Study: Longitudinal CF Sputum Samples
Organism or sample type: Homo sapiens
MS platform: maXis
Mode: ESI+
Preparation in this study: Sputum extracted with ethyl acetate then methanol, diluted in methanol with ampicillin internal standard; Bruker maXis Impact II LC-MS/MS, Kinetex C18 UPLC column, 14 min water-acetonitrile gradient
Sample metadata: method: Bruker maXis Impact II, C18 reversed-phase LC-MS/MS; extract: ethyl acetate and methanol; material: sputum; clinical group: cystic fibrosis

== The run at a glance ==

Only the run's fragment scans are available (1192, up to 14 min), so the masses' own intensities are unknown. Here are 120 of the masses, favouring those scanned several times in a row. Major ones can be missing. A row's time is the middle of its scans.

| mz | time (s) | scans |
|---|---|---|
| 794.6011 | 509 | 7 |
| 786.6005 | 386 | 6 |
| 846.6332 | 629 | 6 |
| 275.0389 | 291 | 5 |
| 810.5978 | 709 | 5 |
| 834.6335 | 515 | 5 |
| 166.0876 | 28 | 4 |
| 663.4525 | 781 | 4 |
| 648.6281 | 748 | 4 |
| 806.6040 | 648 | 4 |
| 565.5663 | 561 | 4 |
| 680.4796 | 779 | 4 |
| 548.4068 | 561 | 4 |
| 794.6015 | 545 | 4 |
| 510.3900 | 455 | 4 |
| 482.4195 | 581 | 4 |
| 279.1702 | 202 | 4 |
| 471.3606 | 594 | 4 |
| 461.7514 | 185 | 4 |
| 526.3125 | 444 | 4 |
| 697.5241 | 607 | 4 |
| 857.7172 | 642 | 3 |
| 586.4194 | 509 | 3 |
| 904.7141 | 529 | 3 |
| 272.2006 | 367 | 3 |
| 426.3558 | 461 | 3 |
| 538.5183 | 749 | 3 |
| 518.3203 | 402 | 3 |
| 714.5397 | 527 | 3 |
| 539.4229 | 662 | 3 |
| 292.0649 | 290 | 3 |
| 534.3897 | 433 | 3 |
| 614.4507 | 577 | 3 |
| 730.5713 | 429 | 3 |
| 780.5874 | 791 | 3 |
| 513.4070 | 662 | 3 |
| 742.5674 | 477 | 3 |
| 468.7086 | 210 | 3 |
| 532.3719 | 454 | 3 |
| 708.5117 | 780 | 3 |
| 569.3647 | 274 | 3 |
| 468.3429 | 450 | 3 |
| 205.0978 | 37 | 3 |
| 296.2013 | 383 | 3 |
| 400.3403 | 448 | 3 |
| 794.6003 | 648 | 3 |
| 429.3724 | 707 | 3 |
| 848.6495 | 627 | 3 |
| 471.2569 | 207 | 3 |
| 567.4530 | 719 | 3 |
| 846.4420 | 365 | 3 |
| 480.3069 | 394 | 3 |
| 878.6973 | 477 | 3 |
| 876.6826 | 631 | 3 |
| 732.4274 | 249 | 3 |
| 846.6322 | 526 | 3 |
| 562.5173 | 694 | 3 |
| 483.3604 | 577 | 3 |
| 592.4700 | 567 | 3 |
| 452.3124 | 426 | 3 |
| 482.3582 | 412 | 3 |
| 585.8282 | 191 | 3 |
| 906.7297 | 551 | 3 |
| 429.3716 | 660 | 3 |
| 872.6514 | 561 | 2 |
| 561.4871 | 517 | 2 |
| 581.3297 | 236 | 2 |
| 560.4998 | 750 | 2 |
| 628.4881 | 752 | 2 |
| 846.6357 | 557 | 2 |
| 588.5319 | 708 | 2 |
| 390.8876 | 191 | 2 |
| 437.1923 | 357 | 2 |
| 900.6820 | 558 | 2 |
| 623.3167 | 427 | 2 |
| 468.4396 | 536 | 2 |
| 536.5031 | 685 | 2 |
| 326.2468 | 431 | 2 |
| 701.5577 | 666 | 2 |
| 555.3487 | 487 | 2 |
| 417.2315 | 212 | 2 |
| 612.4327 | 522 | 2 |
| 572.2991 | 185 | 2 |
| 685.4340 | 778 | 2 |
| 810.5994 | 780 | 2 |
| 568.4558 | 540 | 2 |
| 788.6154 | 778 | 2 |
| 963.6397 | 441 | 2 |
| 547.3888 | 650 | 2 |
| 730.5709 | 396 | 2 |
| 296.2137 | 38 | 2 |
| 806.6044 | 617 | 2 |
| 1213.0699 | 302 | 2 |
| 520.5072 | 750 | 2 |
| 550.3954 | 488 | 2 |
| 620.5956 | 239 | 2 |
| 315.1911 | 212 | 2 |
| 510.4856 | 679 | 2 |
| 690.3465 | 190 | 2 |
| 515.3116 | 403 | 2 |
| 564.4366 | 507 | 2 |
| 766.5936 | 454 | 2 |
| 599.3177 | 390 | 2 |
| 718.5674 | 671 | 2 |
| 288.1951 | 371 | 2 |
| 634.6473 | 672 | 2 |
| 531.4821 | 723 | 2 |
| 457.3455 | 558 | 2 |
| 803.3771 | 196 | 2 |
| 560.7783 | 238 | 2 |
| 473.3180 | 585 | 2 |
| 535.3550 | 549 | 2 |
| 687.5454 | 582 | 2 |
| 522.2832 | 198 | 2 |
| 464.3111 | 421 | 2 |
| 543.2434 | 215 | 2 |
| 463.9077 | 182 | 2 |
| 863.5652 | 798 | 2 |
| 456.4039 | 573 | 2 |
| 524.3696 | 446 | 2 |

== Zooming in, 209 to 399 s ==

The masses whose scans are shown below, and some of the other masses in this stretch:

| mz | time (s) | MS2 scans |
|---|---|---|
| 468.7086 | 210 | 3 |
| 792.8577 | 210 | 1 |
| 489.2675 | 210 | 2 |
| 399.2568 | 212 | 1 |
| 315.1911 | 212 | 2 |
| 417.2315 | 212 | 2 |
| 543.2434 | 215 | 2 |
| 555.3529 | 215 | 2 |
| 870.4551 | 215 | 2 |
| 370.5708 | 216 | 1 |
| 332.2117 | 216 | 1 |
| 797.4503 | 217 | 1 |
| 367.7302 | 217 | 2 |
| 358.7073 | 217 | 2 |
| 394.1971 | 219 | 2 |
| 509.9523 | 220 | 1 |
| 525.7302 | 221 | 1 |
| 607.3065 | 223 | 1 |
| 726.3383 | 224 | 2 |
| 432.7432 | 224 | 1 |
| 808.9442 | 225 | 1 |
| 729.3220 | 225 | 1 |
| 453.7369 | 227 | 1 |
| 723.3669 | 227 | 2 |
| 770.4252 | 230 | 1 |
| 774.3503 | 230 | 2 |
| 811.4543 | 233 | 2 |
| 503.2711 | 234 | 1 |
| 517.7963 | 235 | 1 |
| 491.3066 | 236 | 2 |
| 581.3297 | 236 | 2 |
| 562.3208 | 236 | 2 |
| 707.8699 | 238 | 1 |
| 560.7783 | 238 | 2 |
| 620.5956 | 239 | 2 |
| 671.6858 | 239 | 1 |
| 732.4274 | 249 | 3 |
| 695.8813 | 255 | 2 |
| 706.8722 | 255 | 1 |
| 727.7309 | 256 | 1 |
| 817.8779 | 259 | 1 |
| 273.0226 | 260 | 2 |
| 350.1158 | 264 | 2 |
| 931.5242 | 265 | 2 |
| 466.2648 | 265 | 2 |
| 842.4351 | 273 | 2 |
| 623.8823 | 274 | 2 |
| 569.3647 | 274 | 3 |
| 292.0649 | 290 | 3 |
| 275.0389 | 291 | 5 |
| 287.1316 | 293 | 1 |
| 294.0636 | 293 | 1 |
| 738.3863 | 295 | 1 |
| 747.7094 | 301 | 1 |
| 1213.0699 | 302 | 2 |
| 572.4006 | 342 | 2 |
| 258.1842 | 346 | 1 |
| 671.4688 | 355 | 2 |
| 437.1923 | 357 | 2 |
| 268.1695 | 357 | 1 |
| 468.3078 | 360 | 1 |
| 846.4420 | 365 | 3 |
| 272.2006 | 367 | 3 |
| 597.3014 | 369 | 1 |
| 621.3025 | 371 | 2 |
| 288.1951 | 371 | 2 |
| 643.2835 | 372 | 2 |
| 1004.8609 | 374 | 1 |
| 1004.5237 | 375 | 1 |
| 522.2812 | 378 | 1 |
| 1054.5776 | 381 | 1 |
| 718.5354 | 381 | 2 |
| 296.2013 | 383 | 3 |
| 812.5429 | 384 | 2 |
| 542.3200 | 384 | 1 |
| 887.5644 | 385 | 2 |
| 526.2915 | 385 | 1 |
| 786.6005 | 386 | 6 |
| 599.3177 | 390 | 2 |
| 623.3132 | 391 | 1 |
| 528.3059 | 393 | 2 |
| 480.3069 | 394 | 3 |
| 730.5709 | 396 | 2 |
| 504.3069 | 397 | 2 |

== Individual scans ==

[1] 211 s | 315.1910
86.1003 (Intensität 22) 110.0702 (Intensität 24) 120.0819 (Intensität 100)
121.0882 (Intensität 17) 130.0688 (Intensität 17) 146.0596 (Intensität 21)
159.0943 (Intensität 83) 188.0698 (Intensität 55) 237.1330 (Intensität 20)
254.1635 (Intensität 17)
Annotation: Small ions: 120.0819 C8H10N+.

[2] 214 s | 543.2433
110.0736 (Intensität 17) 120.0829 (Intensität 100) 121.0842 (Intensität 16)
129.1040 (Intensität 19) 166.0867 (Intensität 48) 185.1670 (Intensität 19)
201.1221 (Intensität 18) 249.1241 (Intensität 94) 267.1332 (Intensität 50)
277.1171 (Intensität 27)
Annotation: Likely formula C27H34N4O8 ([M+H]+, ion C27H35N4O8+). (p = 0.92).
Ranked candidates for C27H34N4O8 [M+H]+: 0.16 CC(O)C(NC(=O)C(CCC(=O)O)NC(=O)C(N)Cc1ccccc1)C(=O)NC(Cc1ccccc1)C(=O)O (in silico); 0.84 none of these
Peak assignments: 166.0867 = C9H12NO2+; 249.1241 = C13H17N2O3+; 267.1332 = C13H19N2O4+; 277.1171 = C14H17N2O4+

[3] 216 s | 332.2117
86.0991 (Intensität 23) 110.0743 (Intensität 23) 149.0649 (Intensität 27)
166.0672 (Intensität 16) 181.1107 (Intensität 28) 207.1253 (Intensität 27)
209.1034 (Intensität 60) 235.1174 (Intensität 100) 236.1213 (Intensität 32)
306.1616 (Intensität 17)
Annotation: No annotation.

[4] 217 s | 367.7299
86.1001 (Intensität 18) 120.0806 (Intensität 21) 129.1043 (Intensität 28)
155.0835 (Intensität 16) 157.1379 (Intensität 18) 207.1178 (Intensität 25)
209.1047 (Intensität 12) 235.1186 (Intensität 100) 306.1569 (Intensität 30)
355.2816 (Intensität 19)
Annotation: Small ions: 120.0806 C8H10N+.

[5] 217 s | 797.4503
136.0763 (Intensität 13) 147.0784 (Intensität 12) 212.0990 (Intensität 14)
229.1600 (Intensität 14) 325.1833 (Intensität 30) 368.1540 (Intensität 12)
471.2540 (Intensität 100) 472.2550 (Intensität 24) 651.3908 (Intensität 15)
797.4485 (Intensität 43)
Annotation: Ion formula probably C35H61N10O11+. This scan alone may not settle the call. (p = 0.73).
Peak assignments: 136.0763 = C8H10NO+; 147.0784 = C8H9N3+•; 229.1600 = C16H21O+; 797.4485 = C35H61N10O11+ precursor

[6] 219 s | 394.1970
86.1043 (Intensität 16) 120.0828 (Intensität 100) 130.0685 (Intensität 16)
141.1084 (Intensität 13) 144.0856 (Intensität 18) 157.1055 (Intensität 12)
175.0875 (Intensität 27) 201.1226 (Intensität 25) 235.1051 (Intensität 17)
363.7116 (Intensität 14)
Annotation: Ion formula probably C19H28N3O6+. Some main peaks are unassigned, so the spectrum may be mixed.

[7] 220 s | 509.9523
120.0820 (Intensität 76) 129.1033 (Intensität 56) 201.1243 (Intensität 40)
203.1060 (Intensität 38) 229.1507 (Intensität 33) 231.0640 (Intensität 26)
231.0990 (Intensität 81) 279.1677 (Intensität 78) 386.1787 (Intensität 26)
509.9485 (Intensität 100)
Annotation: Small ions: 129.1033 C6H13N2O+, 120.0820 C8H10N+.

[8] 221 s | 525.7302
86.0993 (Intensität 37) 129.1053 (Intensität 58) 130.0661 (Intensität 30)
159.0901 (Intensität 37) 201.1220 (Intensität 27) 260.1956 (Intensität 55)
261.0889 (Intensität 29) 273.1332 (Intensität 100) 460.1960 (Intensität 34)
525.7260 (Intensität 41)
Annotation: Small ions: 130.0661 C9H8N+.

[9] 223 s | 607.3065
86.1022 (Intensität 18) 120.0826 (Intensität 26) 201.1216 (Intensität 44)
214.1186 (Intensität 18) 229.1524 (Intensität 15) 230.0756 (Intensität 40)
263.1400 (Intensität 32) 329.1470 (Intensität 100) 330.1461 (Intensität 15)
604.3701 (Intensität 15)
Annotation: Likely formula C28H42N6O9 ([M+H]+, ion C28H43N6O9+). This scan alone may not settle the call. (p = 0.74).
Peak assignments: 214.1186 = C9H16N3O3+; 263.1400 = C14H19N2O3+; 329.1470 = C13H21N4O6+; 330.1461 = C17H20N3O4+

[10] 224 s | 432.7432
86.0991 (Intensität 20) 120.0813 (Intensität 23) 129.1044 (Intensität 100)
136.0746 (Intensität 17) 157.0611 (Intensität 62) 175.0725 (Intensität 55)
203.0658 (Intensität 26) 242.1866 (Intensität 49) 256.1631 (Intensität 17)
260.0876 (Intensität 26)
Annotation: Small ions: 120.0813 C8H10N+.

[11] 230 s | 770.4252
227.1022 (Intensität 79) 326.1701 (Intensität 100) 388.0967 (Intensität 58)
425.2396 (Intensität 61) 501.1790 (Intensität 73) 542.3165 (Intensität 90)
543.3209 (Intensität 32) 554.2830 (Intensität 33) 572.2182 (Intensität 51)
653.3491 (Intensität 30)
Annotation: Likely formula C35H59N7O12 ([M+H]+, ion C35H60N7O12+). (p = 0.85).
Peak assignments: 227.1022 = C10H15N2O4+; 501.1790 = C18H27N7O10+•; 554.2830 = C25H40N5O9+; 572.2182 = C23H34N5O12+; 653.3491 = C30H49N6O10+

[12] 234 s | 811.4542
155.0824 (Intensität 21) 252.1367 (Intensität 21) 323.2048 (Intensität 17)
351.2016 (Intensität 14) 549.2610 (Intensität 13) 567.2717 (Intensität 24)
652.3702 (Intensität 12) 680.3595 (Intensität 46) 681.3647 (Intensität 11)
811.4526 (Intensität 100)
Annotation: Ion formula probably C37H63N8O12+. (p = 0.59).
Peak assignments: 155.0824 = C7H11N2O2+; 549.2610 = C20H37N8O10+; 567.2717 = C20H39N8O11+; 680.3595 = C31H50N7O10+; 811.4526 = C37H63N8O12+ precursor

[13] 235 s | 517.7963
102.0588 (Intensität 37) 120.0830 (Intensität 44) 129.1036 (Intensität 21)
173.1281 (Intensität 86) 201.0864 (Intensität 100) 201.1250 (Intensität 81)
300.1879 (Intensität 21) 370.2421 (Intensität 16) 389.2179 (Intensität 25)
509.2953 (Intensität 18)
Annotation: No annotation.

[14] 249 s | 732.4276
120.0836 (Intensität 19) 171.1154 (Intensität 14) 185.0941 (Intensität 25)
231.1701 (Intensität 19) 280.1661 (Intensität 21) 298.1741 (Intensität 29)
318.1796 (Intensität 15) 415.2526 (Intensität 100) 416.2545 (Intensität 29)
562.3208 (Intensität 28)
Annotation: Likely formula C36H57N7O9 ([M+H]+, ion C36H58N7O9+). (p = 0.91).
Peak assignments: 185.0941 = C11H11N3+•; 231.1701 = C11H23N2O3+; 280.1661 = C14H22N3O3+; 415.2526 = C14H35N6O8+

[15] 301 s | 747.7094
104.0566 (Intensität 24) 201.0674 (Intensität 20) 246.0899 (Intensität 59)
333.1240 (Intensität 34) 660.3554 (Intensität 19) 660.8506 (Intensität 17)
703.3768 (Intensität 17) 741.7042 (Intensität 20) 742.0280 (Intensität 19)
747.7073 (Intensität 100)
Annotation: Unassigned.

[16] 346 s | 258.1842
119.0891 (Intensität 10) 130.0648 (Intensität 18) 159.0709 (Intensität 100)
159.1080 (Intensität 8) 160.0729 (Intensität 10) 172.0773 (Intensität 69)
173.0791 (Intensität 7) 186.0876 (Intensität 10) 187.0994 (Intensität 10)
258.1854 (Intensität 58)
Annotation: Composition C17H24NO+; not identified further. This scan alone may not settle the call.

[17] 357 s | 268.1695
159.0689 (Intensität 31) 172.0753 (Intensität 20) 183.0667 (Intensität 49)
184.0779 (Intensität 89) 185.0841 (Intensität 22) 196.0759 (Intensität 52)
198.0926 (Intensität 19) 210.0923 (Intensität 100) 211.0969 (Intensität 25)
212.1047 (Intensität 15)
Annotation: Ion formula probably C18H22NO+. Another ion of the same compound would help confirm this.

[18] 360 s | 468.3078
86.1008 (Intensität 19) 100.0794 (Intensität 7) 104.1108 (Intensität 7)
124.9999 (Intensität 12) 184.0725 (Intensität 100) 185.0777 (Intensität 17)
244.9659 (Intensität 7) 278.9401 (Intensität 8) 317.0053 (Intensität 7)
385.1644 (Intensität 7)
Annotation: Composition C22H47NO7P+; not identified further. (p = 1.00). Likely class: Glycerophospholipids.
Peak assignments: 124.9999 = C2H6O4P+

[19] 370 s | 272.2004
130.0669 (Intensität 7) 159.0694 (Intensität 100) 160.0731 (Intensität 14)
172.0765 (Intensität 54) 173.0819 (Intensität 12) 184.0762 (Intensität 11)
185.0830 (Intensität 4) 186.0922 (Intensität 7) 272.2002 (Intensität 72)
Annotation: Composition C18H26NO+; not identified further. This scan alone may not settle the call.

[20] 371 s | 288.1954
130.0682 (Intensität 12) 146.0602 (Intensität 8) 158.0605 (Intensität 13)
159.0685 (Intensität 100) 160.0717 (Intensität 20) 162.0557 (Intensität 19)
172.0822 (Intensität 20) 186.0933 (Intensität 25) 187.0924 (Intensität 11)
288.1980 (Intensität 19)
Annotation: Composition C18H26NO2+; not identified further. (p = 0.97). Likely class: Quinolines and derivatives.
Peak assignments: 146.0602 = C9H8NO+; 158.0605 = C10H8NO+; 159.0685 = C10H9NO+•; 162.0557 = C9H8NO2+; 288.1980 = C18H26NO2+ precursor

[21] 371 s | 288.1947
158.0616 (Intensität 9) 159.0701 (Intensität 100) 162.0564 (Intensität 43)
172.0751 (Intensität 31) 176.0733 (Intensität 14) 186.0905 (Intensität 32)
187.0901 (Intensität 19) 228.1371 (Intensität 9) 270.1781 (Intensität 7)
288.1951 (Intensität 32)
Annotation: Composition C18H26NO2+; not identified further. This scan alone may not settle the call.

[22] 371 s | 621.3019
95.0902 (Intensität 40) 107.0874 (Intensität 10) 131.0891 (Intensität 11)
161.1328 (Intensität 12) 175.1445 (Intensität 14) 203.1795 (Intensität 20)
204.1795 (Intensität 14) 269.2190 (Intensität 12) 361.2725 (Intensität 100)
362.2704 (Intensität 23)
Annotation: A weak lead: LPI 20:4, C29H49O12P, [M+H]+. This scan alone may not settle the call. (p = 0.61).
Peak assignments: 161.1328 = C12H17+; 203.1795 = C15H23+; 361.2725 = C23H37O3+

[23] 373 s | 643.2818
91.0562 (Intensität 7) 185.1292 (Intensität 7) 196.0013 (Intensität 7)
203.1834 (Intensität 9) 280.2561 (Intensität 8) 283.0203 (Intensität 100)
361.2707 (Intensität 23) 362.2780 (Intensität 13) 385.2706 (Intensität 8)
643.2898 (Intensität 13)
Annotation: Elutes with scan 22, and together they fit one molecule, C29H49O12P, as [M+H]+ there and [M+Na]+ here. A weak lead: LPI 20:4, C29H49O12P, [M+Na]+. (p = 0.58).
Peak assignments: 361.2707 = C21H38NaO3+; 643.2898 = C29H49NaO12P+ precursor

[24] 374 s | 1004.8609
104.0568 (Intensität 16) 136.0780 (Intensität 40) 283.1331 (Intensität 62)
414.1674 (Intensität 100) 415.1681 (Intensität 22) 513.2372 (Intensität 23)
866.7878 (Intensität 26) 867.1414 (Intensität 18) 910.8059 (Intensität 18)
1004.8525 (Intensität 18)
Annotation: Ion formula probably C65H114NO6+.

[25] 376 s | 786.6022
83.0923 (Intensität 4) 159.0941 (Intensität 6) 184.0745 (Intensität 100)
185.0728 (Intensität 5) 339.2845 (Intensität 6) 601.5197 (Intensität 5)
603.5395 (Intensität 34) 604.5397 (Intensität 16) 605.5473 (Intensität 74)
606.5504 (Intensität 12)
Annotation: Composition C44H85NO8P+; not identified further. (p = 0.98). Likely class: Glycerophospholipids.
Peak assignments: 601.5197 = C39H69O4+; 604.5397 = C35H75NO4P+; 605.5473 = C39H73O4+

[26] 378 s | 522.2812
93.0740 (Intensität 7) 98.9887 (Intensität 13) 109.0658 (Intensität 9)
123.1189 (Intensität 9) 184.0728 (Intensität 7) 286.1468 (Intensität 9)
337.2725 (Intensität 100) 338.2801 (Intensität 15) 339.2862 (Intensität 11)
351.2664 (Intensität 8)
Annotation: Likely the lipid LPS 18:2 (C24H44NO9P, [M+H]+). (p = 0.75).
Peak assignments: 109.0658 = C7H9O+; 337.2725 = C21H37O3+; 338.2801 = C17H41NO3P+; 351.2664 = C18H40O4P+

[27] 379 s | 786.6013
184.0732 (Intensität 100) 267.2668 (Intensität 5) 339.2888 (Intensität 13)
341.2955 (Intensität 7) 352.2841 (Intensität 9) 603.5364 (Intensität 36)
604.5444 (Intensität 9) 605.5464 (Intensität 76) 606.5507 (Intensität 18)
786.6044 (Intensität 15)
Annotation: Fragments are those of a phosphatidylcholine. Mass fits PC 36:2, C44H84NO8P, as [M+H]+.
Peak assignments: 339.2888 = C21H39O3+; 352.2841 = C21H38NO3+; 603.5364 = C39H71O4+; 786.6044 = C44H85NO8P+ precursor

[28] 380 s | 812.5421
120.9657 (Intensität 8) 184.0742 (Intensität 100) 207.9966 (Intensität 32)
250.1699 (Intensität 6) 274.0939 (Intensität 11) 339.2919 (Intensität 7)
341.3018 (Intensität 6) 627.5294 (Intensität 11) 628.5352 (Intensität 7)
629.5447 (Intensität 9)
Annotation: Likely formula C44H78NO10P ([M+H]+, ion C44H79NO10P+). (p = 0.97). Likely class: Glycerophospholipids.
Peak assignments: 274.0939 = C11H16NO7+

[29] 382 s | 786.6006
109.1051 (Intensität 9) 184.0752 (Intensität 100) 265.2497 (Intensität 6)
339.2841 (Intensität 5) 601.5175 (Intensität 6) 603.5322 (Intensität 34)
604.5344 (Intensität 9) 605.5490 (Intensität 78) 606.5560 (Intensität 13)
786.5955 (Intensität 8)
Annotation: Composition C44H85NO8P+; not identified further. (p = 0.98). Likely class: Glycerophospholipids.
Peak assignments: 601.5175 = C39H69O4+; 603.5322 = C39H71O4+; 605.5490 = C39H73O4+; 606.5560 = C35H77NO4P+; 786.5955 = C44H85NO8P+ precursor

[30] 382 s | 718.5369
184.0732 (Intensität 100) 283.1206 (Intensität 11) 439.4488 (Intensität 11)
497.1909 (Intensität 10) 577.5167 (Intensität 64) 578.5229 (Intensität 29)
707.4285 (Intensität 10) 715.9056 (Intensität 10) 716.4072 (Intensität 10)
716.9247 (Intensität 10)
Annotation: Composition C39H77NO8P+; not identified further. (p = 1.00). Likely class: Glycerophospholipids.
Peak assignments: 439.4488 = C29H59O2+; 577.5167 = C37H69O4+

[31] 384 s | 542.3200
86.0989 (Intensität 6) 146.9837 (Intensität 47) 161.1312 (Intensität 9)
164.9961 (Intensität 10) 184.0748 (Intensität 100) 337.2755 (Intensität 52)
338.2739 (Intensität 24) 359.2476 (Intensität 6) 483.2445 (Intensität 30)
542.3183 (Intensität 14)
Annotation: Ion formula probably C26H50NNaO7P+. (p = 0.87). Likely class: Glycerophospholipids.
Peak assignments: 146.9837 = C4H4O4P+; 337.2755 = C21H37O3+; 542.3183 = C26H50NNaO7P+ precursor

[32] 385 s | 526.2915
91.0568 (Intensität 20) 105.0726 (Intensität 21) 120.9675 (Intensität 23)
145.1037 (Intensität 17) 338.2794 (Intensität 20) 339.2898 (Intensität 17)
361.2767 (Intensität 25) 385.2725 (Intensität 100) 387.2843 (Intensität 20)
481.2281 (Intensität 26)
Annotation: Ion formula probably C27H45NO7P+.

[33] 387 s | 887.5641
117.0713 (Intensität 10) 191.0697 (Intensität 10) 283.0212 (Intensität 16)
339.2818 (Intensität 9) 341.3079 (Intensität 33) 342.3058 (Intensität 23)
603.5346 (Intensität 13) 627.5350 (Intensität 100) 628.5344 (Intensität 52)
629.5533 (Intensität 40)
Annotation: Likely the lipid PI 38:4 (C47H83O13P, [M+H]+). (p = 0.75).
Peak assignments: 191.0697 = C11H11O3+; 283.0212 = C8H12O9P+; 603.5346 = C39H71O4+; 627.5350 = C41H71O4+; 629.5533 = C41H73O4+

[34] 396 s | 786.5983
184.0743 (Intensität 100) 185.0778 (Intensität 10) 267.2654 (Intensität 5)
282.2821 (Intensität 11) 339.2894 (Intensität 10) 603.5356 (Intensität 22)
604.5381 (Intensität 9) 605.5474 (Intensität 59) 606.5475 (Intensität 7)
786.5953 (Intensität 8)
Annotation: PC 36:2, C44H84NO8P, [M+H]+; phosphatidylcholine by its class-specific fragments.
Peak assignments: 339.2894 = C21H39O3+; 603.5356 = C39H71O4+; 605.5474 = C39H73O4+; 606.5475 = C38H72NO4+; 786.5953 = C44H85NO8P+ precursor

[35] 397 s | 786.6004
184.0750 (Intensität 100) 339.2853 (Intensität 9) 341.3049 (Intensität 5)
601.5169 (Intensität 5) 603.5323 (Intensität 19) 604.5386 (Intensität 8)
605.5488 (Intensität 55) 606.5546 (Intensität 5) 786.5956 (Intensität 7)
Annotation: Lipid: PC 36:2 (C44H84NO8P, [M+H]+).
Peak assignments: 341.3049 = C21H41O3+; 601.5169 = C39H69O4+; 603.5323 = C39H71O4+; 605.5488 = C39H73O4+; 786.5956 = C44H85NO8P+ precursor

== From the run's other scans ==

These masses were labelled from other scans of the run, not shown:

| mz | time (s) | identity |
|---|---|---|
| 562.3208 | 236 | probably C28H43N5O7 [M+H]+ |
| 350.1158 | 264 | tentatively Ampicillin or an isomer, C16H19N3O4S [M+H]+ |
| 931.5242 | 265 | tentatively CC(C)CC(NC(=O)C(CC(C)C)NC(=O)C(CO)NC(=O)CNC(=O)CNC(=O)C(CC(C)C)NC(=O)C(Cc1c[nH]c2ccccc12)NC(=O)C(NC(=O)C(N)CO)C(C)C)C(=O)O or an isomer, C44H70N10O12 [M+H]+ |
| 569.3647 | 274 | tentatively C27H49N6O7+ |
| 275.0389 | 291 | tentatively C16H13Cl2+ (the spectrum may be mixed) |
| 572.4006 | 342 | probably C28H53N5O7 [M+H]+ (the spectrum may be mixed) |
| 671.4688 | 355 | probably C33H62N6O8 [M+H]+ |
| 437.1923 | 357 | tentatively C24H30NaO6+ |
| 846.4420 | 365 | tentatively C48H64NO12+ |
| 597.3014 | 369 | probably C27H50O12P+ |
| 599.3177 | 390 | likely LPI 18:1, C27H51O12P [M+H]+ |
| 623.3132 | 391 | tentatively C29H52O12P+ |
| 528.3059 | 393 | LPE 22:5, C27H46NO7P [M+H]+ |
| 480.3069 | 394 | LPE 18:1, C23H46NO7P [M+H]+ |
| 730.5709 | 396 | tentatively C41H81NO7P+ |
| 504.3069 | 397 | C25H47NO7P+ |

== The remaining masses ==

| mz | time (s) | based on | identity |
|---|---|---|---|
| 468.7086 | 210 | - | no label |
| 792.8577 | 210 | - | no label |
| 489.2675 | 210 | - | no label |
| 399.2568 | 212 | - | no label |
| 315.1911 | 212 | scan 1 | no label |
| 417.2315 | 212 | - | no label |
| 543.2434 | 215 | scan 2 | probably C27H34N4O8 [M+H]+ |
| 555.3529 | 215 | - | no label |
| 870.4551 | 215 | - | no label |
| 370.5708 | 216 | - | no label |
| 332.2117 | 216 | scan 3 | no label |
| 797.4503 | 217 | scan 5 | tentatively C35H61N10O11+ |
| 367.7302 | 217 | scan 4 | no label |
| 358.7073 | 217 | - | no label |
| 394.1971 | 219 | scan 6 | tentatively C19H28N3O6+ (the spectrum may be mixed) |
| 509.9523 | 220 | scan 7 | no label |
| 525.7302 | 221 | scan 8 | no label |
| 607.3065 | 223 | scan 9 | probably C28H42N6O9 [M+H]+ |
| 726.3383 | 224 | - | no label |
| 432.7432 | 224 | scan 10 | no label |
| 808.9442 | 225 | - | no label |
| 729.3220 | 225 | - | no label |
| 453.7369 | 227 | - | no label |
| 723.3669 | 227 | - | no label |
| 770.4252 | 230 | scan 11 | probably C35H59N7O12 [M+H]+ |
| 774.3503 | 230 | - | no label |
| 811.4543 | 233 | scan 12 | tentatively C37H63N8O12+ |
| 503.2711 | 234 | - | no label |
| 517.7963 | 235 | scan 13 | no label |
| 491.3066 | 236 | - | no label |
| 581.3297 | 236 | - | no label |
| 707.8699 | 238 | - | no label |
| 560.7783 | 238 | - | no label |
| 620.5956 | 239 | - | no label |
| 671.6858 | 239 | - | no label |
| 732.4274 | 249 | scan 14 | probably C36H57N7O9 [M+H]+ |
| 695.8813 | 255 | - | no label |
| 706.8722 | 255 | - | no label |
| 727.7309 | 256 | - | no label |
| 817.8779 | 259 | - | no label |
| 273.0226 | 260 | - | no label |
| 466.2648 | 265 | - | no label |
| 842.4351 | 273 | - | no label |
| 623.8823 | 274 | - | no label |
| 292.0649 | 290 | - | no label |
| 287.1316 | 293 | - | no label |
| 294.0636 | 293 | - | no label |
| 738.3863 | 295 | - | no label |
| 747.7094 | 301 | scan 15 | no label |
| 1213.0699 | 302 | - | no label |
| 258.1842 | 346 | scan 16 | probably C17H24NO+ |
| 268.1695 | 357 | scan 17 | tentatively C18H22NO+ |
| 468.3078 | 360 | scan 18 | C22H47NO7P+ |
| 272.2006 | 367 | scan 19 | probably C18H26NO+ |
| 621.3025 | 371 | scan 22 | tentatively LPI 20:4, C29H49O12P [M+H]+ |
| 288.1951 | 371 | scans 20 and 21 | C18H26NO2+ |
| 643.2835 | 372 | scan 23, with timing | probably [M+Na]+ of the molecule that gives 621.3025 (tentatively LPI 20:4) |
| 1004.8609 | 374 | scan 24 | tentatively C65H114NO6+ |
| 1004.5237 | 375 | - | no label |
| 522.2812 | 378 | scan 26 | likely LPS 18:2, C24H44NO9P [M+H]+ |
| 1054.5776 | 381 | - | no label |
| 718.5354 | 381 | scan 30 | C39H77NO8P+ |
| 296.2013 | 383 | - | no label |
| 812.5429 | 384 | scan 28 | probably C44H78NO10P [M+H]+ |
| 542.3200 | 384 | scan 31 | tentatively C26H50NNaO7P+ |
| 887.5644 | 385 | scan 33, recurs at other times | likely PI 38:4, C47H83O13P [M+H]+ (perhaps background, or a peak's tail) |
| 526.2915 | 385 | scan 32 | tentatively C27H45NO7P+ |
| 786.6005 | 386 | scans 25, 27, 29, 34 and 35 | PC 36:2, C44H84NO8P [M+H]+ |

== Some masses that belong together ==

- At 371 s, 2 masses probably come from one molecule, tentatively LPI 20:4 (C29H49O12P): 621.3025 [M+H]+ and 643.2835 [M+Na]+.